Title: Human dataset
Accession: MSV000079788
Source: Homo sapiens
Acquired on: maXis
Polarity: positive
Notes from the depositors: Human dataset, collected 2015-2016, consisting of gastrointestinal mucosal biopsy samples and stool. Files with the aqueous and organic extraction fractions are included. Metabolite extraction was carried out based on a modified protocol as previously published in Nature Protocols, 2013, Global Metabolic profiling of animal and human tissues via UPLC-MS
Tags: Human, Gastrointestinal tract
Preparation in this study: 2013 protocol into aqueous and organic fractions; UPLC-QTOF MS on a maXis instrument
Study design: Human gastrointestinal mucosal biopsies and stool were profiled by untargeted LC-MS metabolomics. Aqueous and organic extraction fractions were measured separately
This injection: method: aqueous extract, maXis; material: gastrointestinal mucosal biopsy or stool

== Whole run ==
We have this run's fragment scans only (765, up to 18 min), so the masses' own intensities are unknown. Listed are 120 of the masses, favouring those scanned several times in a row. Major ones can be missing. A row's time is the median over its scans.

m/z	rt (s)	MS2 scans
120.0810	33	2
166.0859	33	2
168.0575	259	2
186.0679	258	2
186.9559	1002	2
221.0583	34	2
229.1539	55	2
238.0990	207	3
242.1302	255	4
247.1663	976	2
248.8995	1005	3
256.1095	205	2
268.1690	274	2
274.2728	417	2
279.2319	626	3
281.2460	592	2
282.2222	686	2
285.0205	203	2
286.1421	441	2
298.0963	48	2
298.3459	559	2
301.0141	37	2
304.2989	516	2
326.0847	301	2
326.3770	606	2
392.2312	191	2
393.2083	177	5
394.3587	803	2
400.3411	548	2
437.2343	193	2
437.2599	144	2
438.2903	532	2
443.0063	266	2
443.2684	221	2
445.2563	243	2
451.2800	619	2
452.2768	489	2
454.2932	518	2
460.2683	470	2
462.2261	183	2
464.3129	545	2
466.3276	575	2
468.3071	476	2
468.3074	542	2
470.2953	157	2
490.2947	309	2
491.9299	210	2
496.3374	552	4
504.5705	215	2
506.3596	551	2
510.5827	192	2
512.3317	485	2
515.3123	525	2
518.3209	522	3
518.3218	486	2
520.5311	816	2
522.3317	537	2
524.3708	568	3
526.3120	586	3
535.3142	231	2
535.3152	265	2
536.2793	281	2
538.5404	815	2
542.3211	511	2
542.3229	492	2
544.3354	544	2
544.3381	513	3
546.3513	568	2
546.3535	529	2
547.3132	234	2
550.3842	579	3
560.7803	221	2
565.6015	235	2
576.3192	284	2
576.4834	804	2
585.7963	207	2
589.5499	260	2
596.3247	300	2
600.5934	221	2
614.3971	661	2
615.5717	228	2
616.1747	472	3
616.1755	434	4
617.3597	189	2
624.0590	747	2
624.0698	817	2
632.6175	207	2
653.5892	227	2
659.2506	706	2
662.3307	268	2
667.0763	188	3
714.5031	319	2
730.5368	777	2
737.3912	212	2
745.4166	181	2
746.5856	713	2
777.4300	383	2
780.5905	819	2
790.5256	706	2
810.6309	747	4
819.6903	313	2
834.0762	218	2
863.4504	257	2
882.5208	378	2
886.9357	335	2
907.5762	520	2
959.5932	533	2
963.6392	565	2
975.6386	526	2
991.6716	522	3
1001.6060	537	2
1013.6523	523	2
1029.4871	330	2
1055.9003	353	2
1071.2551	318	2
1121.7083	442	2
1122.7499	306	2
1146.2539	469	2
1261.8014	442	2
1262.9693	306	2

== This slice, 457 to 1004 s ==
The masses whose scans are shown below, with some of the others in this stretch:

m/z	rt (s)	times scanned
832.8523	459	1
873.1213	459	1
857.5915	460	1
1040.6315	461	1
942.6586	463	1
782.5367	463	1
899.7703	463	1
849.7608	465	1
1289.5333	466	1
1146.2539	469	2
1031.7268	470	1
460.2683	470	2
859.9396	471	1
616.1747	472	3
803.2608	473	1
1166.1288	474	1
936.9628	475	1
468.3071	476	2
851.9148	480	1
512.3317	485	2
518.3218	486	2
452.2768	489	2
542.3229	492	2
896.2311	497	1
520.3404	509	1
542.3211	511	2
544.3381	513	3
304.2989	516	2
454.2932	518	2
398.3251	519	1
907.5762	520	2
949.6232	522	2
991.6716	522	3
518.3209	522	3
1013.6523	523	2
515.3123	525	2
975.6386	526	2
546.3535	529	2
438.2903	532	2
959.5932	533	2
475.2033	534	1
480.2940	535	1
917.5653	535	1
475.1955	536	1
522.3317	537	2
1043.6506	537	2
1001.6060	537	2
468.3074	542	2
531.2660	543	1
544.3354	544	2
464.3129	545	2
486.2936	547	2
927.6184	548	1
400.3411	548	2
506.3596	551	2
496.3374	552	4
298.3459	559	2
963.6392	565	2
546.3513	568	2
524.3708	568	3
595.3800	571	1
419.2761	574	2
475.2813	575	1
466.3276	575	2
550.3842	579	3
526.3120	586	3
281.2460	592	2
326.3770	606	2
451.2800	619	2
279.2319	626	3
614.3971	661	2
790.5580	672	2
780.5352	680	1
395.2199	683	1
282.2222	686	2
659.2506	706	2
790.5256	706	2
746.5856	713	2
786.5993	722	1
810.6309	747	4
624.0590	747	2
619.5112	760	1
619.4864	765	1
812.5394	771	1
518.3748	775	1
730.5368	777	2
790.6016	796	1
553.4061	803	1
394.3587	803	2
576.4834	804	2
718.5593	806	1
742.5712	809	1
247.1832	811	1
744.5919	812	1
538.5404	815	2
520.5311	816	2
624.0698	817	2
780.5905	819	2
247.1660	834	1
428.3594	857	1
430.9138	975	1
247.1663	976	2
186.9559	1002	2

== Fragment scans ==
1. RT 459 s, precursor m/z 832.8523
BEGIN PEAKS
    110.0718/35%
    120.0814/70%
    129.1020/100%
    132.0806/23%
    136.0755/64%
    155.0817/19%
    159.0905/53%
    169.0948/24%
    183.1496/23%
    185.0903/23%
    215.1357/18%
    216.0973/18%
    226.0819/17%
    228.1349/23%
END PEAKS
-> Small ions: 132.0806 C9H10N+. No formula scored well. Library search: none.

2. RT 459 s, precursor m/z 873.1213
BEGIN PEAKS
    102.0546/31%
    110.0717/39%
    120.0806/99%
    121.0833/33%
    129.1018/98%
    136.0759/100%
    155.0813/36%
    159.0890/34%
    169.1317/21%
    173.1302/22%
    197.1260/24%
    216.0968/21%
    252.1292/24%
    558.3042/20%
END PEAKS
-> Small ions: 102.0546 C4H8NO2+. No formula scored well. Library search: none.

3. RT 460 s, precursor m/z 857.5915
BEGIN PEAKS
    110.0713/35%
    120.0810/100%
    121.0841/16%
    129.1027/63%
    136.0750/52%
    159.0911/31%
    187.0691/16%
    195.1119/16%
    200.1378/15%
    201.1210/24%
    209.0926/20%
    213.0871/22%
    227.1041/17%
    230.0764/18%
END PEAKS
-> No formula scored well. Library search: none.

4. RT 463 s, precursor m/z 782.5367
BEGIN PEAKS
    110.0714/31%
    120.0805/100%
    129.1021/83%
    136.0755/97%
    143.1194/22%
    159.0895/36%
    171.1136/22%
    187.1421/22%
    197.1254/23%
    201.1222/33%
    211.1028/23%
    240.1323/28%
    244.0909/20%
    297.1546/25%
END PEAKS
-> No formula scored well. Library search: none.

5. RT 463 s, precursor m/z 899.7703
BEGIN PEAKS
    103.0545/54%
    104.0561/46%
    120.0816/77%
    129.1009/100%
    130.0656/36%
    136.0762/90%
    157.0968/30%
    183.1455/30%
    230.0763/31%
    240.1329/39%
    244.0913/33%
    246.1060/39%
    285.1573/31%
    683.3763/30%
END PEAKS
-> Small ions: 136.0762 C8H10NO+, 130.0656 C9H8N+, 103.0545 C8H7+. Possible markers: 136.0762 (tyrosine immonium), 130.0656 (indole methylene). No formula scored well. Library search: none.

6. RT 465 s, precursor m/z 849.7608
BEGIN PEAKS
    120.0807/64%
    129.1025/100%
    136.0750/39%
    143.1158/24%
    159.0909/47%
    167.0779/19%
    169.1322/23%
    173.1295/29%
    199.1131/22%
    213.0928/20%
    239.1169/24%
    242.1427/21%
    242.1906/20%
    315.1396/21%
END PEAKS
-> Small ions: 159.0909 C10H11N2+. Possible markers: 159.0909 (tryptophan immonium). No formula scored well. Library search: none.

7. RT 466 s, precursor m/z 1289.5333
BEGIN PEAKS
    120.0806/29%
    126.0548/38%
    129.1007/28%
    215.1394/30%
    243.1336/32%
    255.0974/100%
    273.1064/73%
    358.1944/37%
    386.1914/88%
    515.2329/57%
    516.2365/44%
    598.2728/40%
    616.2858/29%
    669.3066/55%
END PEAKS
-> No formula scored well. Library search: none.

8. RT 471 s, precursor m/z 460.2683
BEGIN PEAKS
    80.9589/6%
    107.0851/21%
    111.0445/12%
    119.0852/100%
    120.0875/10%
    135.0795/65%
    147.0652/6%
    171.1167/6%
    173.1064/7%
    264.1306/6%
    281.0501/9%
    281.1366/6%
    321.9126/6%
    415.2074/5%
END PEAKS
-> Best ion formula, uncertain: C26H38NO6+.
Assigned peaks:
415.2074 C24H31O6+
281.1366 C15H21O5+
171.1167 C13H15+
147.0652 C6H11O4+
135.0795 C9H11O+
119.0852 C9H11+
111.0445 C6H7O2+
107.0851 C8H11+

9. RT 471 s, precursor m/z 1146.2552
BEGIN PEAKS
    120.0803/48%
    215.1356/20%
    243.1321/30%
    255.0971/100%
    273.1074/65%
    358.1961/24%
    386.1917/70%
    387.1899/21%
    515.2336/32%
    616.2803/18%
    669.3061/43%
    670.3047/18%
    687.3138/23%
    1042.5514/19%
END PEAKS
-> No formula scored well. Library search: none.

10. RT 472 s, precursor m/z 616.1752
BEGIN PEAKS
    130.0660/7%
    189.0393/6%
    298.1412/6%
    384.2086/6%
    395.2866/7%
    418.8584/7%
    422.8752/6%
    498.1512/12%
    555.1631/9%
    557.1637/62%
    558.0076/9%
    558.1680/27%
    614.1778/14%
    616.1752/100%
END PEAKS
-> Small ions: 130.0660 C9H8N+. No formula scored well. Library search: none.

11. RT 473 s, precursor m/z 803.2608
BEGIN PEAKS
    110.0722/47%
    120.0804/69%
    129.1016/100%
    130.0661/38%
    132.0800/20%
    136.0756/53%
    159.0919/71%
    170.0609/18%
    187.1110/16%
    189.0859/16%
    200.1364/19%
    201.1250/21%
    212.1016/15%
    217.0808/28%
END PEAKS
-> No formula scored well. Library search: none.

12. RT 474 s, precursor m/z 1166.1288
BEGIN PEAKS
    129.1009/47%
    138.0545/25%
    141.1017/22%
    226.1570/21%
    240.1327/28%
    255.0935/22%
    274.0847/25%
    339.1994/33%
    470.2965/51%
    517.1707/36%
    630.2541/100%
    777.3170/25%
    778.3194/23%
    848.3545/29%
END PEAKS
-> No formula scored well. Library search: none.

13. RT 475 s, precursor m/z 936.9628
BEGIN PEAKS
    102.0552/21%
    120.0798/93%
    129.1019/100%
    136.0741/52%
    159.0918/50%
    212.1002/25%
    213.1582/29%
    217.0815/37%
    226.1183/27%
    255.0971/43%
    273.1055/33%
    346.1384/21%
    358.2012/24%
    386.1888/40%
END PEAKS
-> Small ions: 102.0552 C4H8NO2+. No formula scored well. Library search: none.

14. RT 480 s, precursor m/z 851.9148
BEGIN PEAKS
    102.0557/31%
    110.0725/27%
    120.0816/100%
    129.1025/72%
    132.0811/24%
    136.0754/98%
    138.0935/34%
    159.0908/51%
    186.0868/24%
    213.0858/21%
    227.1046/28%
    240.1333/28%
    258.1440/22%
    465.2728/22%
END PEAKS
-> Small ions: 132.0811 C9H10N+, 102.0557 C4H8NO2+. No formula scored well. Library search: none.

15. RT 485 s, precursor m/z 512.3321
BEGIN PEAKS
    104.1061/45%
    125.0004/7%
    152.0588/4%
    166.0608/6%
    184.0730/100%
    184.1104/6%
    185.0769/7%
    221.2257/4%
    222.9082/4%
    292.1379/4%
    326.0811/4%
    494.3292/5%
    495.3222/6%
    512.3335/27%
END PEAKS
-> Ion C24H51NO8P+, likely [M+H]+ of C24H50NO8P; structure open. Class: Glycerophospholipids.
Assigned peaks:
512.3335 C24H51NO8P+ (precursor)
221.2257 C16H29+
184.0730 C5H15NO4P+
125.0004 C2H6O4P+
104.1061 C5H14NO+

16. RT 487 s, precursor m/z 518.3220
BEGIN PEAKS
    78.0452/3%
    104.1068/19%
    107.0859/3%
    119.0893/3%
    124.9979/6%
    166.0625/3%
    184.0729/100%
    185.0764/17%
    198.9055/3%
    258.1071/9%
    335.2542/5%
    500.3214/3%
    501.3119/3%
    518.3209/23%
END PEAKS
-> A weak lead: LPC 18:3, C26H48NO7P, [M+H]+. A better scan would help confirm this.
Assigned peaks:
518.3209 C26H49NO7P+ (precursor)
184.0729 C5H15NO4P+
104.1068 C5H14NO+

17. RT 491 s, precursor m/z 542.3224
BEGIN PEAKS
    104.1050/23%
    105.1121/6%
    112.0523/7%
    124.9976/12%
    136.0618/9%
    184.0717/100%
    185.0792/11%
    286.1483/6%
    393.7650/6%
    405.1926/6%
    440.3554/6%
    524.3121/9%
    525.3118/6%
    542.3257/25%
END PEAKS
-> Ion C28H49NO7P+, likely [M+H]+ of C28H48NO7P; structure open. Class: Glycerophospholipids.
Assigned peaks:
542.3257 C28H49NO7P+ (precursor)
524.3121 C28H47NO6P+
185.0792 C9H13O4+
184.0717 C5H15NO4P+

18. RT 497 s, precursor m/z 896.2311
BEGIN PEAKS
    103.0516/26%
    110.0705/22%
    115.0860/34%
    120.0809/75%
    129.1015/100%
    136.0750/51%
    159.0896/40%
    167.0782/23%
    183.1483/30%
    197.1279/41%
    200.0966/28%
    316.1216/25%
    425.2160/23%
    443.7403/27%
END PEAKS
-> Small ions: 115.0860 C5H11N2O+. No formula scored well. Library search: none.

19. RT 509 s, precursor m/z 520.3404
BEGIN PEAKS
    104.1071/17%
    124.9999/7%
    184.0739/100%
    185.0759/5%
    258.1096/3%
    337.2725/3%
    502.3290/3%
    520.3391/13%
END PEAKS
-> [M+H]+ of LPC 18:2, C26H50NO7P (rule-based lipid annotation).
Assigned peaks:
520.3391 C26H51NO7P+ (precursor)
124.9999 C2H6O4P+
104.1071 C5H14NO+

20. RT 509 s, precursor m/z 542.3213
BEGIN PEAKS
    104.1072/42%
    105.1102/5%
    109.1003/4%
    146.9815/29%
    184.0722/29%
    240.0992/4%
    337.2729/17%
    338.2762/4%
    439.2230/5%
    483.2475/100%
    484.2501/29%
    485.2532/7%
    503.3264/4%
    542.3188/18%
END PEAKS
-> Appears at about the same time as scan 19, and the two masses fit one molecule, C26H50NO7P, as [M+H]+ there and [M+Na]+ here. That would make the ion C26H50NNaO7P+.
Assigned peaks:
542.3188 C26H50NNaO7P+ (precursor)
483.2475 C23H41NaO7P+
439.2230 C21H37NaO6P+
146.9815 C2H5NaO4P+
104.1072 C5H14NO+

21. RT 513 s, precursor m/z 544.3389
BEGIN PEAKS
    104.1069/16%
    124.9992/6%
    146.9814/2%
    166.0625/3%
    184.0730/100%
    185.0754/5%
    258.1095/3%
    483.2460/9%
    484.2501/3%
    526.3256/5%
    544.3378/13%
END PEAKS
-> Likely the lipid LPC 20:4 (C28H50NO7P, [M+H]+).
Assigned peaks:
544.3378 C28H51NO7P+ (precursor)
526.3256 C28H49NO6P+
184.0730 C5H15NO4P+
124.9992 C2H6O4P+
104.1069 C5H14NO+

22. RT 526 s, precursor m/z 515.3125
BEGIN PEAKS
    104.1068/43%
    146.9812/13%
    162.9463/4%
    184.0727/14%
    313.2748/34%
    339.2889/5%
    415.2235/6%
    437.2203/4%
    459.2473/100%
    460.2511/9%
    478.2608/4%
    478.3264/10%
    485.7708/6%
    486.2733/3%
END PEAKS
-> Losses from the precursor: C4H8 to 459.2473. Small ions: 104.1068 C5H14NO+. Possible markers: 104.1068 (choline). No formula scored well. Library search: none.

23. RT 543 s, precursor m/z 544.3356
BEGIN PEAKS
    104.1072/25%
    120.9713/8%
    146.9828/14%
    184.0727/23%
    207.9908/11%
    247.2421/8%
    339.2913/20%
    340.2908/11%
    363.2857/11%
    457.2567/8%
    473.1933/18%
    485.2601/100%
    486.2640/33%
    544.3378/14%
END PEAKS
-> Best ion formula, uncertain: C26H52NNaO7P+. Class: Glycerophospholipids.
Assigned peaks:
544.3378 C26H52NNaO7P+ (precursor)
485.2601 C23H43NaO7P+
247.2421 C18H31+
146.9828 C4H4O4P+
104.1072 C5H14NO+

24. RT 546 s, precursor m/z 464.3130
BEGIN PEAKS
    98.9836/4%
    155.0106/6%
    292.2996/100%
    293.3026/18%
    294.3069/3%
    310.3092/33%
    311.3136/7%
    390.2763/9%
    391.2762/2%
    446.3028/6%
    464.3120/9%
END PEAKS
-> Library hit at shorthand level: LPE O-18:2 | C23H46NO6P | [M+H]+. The chain is known only by its carbons and double bonds. (ether lysophosphatidylethanolamine).
Assigned peaks:
464.3120 C23H47NO6P+ (precursor)
446.3028 C23H45NO5P+
390.2763 C20H41NO4P+
310.3092 C20H40NO+
292.2996 C20H38N+
155.0106 C3H8O5P+

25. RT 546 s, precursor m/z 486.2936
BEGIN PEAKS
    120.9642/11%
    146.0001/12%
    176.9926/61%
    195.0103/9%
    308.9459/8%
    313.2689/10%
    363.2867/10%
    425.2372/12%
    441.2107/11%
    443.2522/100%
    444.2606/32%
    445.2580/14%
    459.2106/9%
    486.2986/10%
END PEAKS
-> Comes out with scan 24, and together they fit one molecule, C23H46NO6P, as [M+H]+ there and [M+Na]+ here. A weak lead: LPE O-18:2, C23H46NO6P, [M+Na]+.
Assigned peaks:
486.2986 C23H46NNaO6P+ (precursor)
443.2522 C21H41NaO6P+
363.2867 C21H40NaO3+
176.9926 C3H7NaO5P+
146.0001 C4H5NO3P+

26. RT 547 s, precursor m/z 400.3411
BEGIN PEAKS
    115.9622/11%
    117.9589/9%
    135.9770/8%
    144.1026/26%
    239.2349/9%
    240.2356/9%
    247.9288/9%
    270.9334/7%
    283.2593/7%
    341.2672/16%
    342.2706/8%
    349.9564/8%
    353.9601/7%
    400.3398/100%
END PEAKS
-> Composition C23H46NO4+; not identified further.

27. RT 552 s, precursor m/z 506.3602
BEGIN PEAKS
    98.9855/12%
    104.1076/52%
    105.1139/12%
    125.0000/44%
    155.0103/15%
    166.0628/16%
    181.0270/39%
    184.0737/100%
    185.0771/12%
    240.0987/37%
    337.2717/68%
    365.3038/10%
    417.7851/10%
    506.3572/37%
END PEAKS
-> A weak lead: LPC O-18:2, C26H52NO6P, [M+H]+.
Assigned peaks:
506.3572 C26H53NO6P+ (precursor)
365.3038 C23H41O3+
337.2717 C21H37O3+
240.0987 C8H19NO5P+
166.0628 C5H13NO3P+
155.0103 C3H8O5P+
125.0000 C2H6O4P+
104.1076 C5H14NO+

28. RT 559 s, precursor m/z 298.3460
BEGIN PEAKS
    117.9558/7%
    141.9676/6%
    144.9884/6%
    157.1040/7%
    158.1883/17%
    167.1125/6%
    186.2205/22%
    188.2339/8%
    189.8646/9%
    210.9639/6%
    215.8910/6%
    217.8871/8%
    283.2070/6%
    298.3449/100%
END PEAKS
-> Composition C20H44N+; not identified further.

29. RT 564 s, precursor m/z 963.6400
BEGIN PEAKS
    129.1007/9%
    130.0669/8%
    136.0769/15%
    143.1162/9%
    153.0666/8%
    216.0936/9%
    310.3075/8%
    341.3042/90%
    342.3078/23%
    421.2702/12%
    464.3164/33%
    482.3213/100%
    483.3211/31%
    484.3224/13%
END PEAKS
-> Composition C46H97N2O14P2+; not identified further. A better scan would help confirm this.
Assigned peaks:
310.3075 C20H40NO+
143.1162 C7H15N2O+

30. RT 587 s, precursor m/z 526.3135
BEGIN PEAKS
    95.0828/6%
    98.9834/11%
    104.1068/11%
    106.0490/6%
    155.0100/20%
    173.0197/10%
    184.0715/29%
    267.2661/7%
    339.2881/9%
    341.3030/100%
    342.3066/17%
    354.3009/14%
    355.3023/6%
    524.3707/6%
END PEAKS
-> Likely the lipid LPS 18:0 (C24H48NO9P, [M+H]+).
Assigned peaks:
354.3009 C21H40NO3+
341.3030 C21H41O3+
339.2881 C21H39O3+
267.2661 C18H35O+
184.0715 C5H15NO4P+
173.0197 C3H10O6P+
155.0100 C3H8O5P+
106.0490 C3H8NO3+
104.1068 C5H14NO+
98.9834 H4O4P+

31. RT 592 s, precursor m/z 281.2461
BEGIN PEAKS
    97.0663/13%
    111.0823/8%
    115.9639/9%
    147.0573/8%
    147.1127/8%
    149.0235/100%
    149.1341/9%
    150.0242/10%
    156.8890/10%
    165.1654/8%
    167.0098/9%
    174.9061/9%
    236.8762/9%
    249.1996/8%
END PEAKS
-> Best ion formula, uncertain: C18H33O2+. A better scan would help confirm this. Much of the strong signal is not assigned to this ion.

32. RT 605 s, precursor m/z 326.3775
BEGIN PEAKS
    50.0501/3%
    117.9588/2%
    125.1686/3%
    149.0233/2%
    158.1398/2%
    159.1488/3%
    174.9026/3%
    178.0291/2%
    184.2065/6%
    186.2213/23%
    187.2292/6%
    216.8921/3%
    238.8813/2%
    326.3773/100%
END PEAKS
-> Tentatively Didecyl-dimethylammonium, CCCCCCCCCC[N+](C)(C)CCCCCCCCCC or a related isomer (C22H48N, [M]+).

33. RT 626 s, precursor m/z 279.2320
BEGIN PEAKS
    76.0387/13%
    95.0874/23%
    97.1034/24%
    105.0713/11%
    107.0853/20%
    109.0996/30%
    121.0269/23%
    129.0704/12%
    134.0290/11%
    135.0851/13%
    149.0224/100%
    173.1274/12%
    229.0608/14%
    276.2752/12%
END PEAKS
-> Best ion formula, uncertain: C18H31O2+. Much of the strong signal is not assigned to this ion.

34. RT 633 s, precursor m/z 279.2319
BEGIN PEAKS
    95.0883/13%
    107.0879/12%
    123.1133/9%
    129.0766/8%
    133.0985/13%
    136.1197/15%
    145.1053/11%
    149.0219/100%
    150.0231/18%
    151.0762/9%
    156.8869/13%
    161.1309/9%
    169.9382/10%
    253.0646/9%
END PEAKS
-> Best ion formula, uncertain: C18H31O2+. Much of the strong signal is not assigned to this ion.

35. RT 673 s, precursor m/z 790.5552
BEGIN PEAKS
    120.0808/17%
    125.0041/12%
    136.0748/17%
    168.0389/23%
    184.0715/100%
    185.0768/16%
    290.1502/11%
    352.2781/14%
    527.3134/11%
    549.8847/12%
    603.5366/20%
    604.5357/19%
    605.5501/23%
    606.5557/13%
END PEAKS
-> Best ion formula, uncertain: C42H81NO10P+. Class: Glycerophospholipids.
Assigned peaks:
606.5557 C35H77NO4P+
605.5501 C39H73O4+
603.5366 C39H71O4+
290.1502 C13H25NO4P+
184.0715 C5H15NO4P+
136.0748 C8H10NO+

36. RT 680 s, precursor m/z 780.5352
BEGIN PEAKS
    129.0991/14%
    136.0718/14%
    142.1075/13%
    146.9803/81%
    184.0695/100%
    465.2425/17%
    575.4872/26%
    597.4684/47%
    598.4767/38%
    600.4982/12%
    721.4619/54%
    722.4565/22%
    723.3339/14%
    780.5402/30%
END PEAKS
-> Losses from the precursor: C3H9N to 721.4619. Small ions: 142.1075 C5H12N5+. No formula scored well. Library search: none.

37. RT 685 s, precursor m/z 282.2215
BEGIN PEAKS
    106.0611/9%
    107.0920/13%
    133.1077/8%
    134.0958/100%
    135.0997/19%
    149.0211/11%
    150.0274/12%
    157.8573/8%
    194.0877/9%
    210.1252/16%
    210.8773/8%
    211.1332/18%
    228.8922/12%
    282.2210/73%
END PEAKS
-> Ion C20H28N+, likely [M+H]+ of C20H27N; structure open.
Ranked candidates for C20H27N [M+H]+:
N-phenyl-4-(2,4,4-trimethylpentan-2-yl)aniline, CC(C)(C)CC(C)(C)c1ccc(Nc2ccccc2)cc1 (0.34)
DBDPA, CC(C)(C)c1ccc(Nc2ccc(C(C)(C)C)cc2)cc1 (0.21)
not listed (0.45)
Assigned peaks:
282.2210 C20H28N+ (precursor)
134.0958 C9H12N+

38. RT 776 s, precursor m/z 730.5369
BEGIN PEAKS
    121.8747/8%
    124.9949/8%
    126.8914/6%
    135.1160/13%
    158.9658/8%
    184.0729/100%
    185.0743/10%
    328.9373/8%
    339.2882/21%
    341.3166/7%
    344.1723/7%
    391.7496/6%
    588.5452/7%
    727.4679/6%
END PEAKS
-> Likely the lipid PC 32:2 (C40H76NO8P, [M+H]+).
Assigned peaks:
341.3166 C25H41+
339.2882 C21H39O3+
184.0729 C5H15NO4P+
135.1160 C10H15+

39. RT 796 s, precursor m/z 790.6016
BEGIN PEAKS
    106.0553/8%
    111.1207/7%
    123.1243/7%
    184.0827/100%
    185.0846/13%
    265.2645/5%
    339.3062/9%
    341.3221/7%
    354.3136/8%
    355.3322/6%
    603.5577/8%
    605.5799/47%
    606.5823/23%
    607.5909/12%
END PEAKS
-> Composition C43H85NO9P+; not identified further.

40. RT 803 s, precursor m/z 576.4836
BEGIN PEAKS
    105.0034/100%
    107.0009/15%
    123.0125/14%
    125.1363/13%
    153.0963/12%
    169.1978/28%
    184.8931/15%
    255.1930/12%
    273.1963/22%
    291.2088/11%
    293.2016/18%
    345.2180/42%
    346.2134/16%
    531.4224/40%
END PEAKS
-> Losses from the precursor: C2H7N to 531.4224. No formula scored well. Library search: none.

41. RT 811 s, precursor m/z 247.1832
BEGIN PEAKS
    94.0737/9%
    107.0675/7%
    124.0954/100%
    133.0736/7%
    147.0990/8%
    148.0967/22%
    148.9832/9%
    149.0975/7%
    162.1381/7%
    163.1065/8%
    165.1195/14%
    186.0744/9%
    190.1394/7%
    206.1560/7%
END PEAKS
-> Possibly a dimer of the ion at 124.0954. No formula scored well. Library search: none.

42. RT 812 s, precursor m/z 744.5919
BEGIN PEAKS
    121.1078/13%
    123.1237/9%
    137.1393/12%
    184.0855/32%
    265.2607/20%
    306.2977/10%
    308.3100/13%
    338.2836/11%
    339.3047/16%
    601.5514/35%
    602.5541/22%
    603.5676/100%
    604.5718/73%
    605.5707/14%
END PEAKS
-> Best ion formula, uncertain: C42H83NO7P+.
Assigned peaks:
603.5676 C40H75O3+
601.5514 C40H73O3+
339.3047 C25H39+

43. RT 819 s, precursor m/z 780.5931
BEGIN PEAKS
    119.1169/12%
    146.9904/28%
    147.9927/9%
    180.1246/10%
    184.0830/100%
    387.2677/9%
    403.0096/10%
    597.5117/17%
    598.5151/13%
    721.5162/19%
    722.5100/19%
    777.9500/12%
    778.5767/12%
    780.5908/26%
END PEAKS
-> Losses from the precursor: C3H9N to 721.5162. Small ions: 119.1169 C5H15N2O+. No formula scored well. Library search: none.

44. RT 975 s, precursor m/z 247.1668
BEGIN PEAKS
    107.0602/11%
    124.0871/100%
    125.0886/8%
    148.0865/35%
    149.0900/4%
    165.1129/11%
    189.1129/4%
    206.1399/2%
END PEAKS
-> Best ion formula, uncertain: C12H19N6+.
Assigned peaks:
165.1129 C8H13N4+
148.0865 C8H10N3+
124.0871 C6H10N3+
107.0602 C6H7N2+

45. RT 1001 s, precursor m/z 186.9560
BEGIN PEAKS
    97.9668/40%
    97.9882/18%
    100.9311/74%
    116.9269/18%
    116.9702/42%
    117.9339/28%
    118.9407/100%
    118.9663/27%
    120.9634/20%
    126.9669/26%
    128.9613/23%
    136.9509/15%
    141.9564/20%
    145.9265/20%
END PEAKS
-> Reads as inorganic or metal-containing ion. A better scan would help confirm this.

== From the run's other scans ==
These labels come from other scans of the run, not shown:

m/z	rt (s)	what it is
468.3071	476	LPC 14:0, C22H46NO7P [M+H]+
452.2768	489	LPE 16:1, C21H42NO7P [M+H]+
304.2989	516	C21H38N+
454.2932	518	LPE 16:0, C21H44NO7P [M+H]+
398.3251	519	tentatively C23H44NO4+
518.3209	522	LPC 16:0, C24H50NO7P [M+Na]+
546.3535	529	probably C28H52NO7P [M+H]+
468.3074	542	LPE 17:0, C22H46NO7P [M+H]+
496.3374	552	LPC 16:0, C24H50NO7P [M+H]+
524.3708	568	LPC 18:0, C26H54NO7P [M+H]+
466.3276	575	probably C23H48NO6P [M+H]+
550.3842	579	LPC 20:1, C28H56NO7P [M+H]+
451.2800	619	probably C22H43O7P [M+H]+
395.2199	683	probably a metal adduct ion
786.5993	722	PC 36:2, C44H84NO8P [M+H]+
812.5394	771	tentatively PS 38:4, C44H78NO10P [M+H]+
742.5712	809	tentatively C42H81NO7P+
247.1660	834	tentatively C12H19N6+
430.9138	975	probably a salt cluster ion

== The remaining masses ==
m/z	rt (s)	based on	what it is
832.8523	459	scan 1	not assigned
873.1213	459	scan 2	not assigned
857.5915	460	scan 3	not assigned
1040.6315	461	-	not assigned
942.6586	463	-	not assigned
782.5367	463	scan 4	not assigned
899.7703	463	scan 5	not assigned
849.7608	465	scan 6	not assigned
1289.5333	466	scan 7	not assigned
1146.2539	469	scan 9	not assigned
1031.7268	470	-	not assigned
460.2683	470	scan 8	tentatively C26H38NO6+
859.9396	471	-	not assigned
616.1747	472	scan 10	not assigned
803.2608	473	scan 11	not assigned
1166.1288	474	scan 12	not assigned
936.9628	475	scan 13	not assigned
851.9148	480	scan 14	not assigned
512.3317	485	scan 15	probably C24H50NO8P [M+H]+
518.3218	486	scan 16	tentatively LPC 18:3, C26H48NO7P [M+H]+
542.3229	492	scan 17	probably C28H48NO7P [M+H]+
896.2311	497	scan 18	not assigned
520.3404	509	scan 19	LPC 18:2, C26H50NO7P [M+H]+
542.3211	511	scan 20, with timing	probably [M+Na]+ of the molecule that gives 520.3404 (LPC 18:2)
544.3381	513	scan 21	likely LPC 20:4, C28H50NO7P [M+H]+
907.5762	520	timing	probably [2M+H]+ of the molecule that gives 454.2932 (LPE 16:0)
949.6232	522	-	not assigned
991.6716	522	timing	probably [2M+H]+ of the molecule that gives 518.3209 (LPC 16:0)
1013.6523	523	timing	probably [2M+Na]+ of the molecule that gives 518.3209 (LPC 16:0)
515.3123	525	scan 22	not assigned
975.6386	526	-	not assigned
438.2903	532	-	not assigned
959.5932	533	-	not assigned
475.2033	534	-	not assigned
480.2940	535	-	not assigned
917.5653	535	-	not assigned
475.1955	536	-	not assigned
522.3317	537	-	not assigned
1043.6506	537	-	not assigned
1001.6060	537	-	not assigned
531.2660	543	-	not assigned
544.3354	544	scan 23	tentatively C26H52NNaO7P+
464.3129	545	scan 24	putatively LPE O-18:2, C23H46NO6P [M+H]+
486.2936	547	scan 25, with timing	probably [M+Na]+ of the molecule that gives 464.3129 (putatively LPE O-18:2)
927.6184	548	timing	probably [2M+H]+ of the molecule that gives 464.3129 (putatively LPE O-18:2)
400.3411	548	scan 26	probably C23H46NO4+
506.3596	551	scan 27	tentatively LPC O-18:2, C26H52NO6P [M+H]+
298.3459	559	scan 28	probably C20H44N+
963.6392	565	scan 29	probably C46H97N2O14P2+
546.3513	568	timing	probably [M+Na]+ of the molecule that gives 524.3708 (LPC 18:0)
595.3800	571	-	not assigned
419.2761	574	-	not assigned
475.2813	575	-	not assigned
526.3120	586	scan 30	likely LPS 18:0, C24H48NO9P [M+H]+
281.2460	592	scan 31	tentatively C18H33O2+ (the spectrum may be mixed)
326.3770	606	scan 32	tentatively Didecyl-dimethylammonium or an isomer, C22H48N [M]+, usually a lab contaminant
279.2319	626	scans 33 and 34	tentatively C18H31O2+ (the spectrum may be mixed)
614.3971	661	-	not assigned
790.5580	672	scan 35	tentatively C42H81NO10P+
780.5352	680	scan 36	not assigned
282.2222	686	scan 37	probably C20H27N [M+H]+
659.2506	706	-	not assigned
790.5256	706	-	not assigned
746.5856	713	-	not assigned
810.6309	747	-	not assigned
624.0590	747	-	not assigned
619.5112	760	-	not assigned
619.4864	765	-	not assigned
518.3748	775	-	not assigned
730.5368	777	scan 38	likely PC 32:2, C40H76NO8P [M+H]+
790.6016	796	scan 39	probably C43H85NO9P+
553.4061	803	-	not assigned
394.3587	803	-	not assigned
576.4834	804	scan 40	not assigned
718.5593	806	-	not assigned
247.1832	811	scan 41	not assigned
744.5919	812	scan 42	tentatively C42H83NO7P+
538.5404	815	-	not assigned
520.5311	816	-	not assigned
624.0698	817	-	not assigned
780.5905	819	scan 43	not assigned
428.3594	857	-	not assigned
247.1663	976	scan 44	tentatively C12H19N6+
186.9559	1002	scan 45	probably an inorganic or metal-containing ion

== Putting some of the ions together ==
- At 509 s, 2 masses probably come from one molecule, LPC 18:2 (C26H50NO7P): 520.3404 [M+H]+ and 542.3211 [M+Na]+.
- At 518 s, 2 masses probably come from one molecule, LPE 16:0 (C21H44NO7P): 454.2932 [M+H]+ and 907.5762 [2M+H]+.
- At 522 s, 3 masses probably come from one molecule, LPC 16:0 (C24H50NO7P): 518.3209 [M+Na]+, 991.6716 [2M+H]+ and 1013.6523 [2M+Na]+.
- At 545 s, 3 masses probably come from one molecule, putatively LPE O-18:2 (C23H46NO6P): 464.3129 [M+H]+, 486.2936 [M+Na]+ and 927.6184 [2M+H]+.
- At 568 s, 2 masses probably come from one molecule, LPC 18:0 (C26H54NO7P): 524.3708 [M+H]+ and 546.3513 [M+Na]+.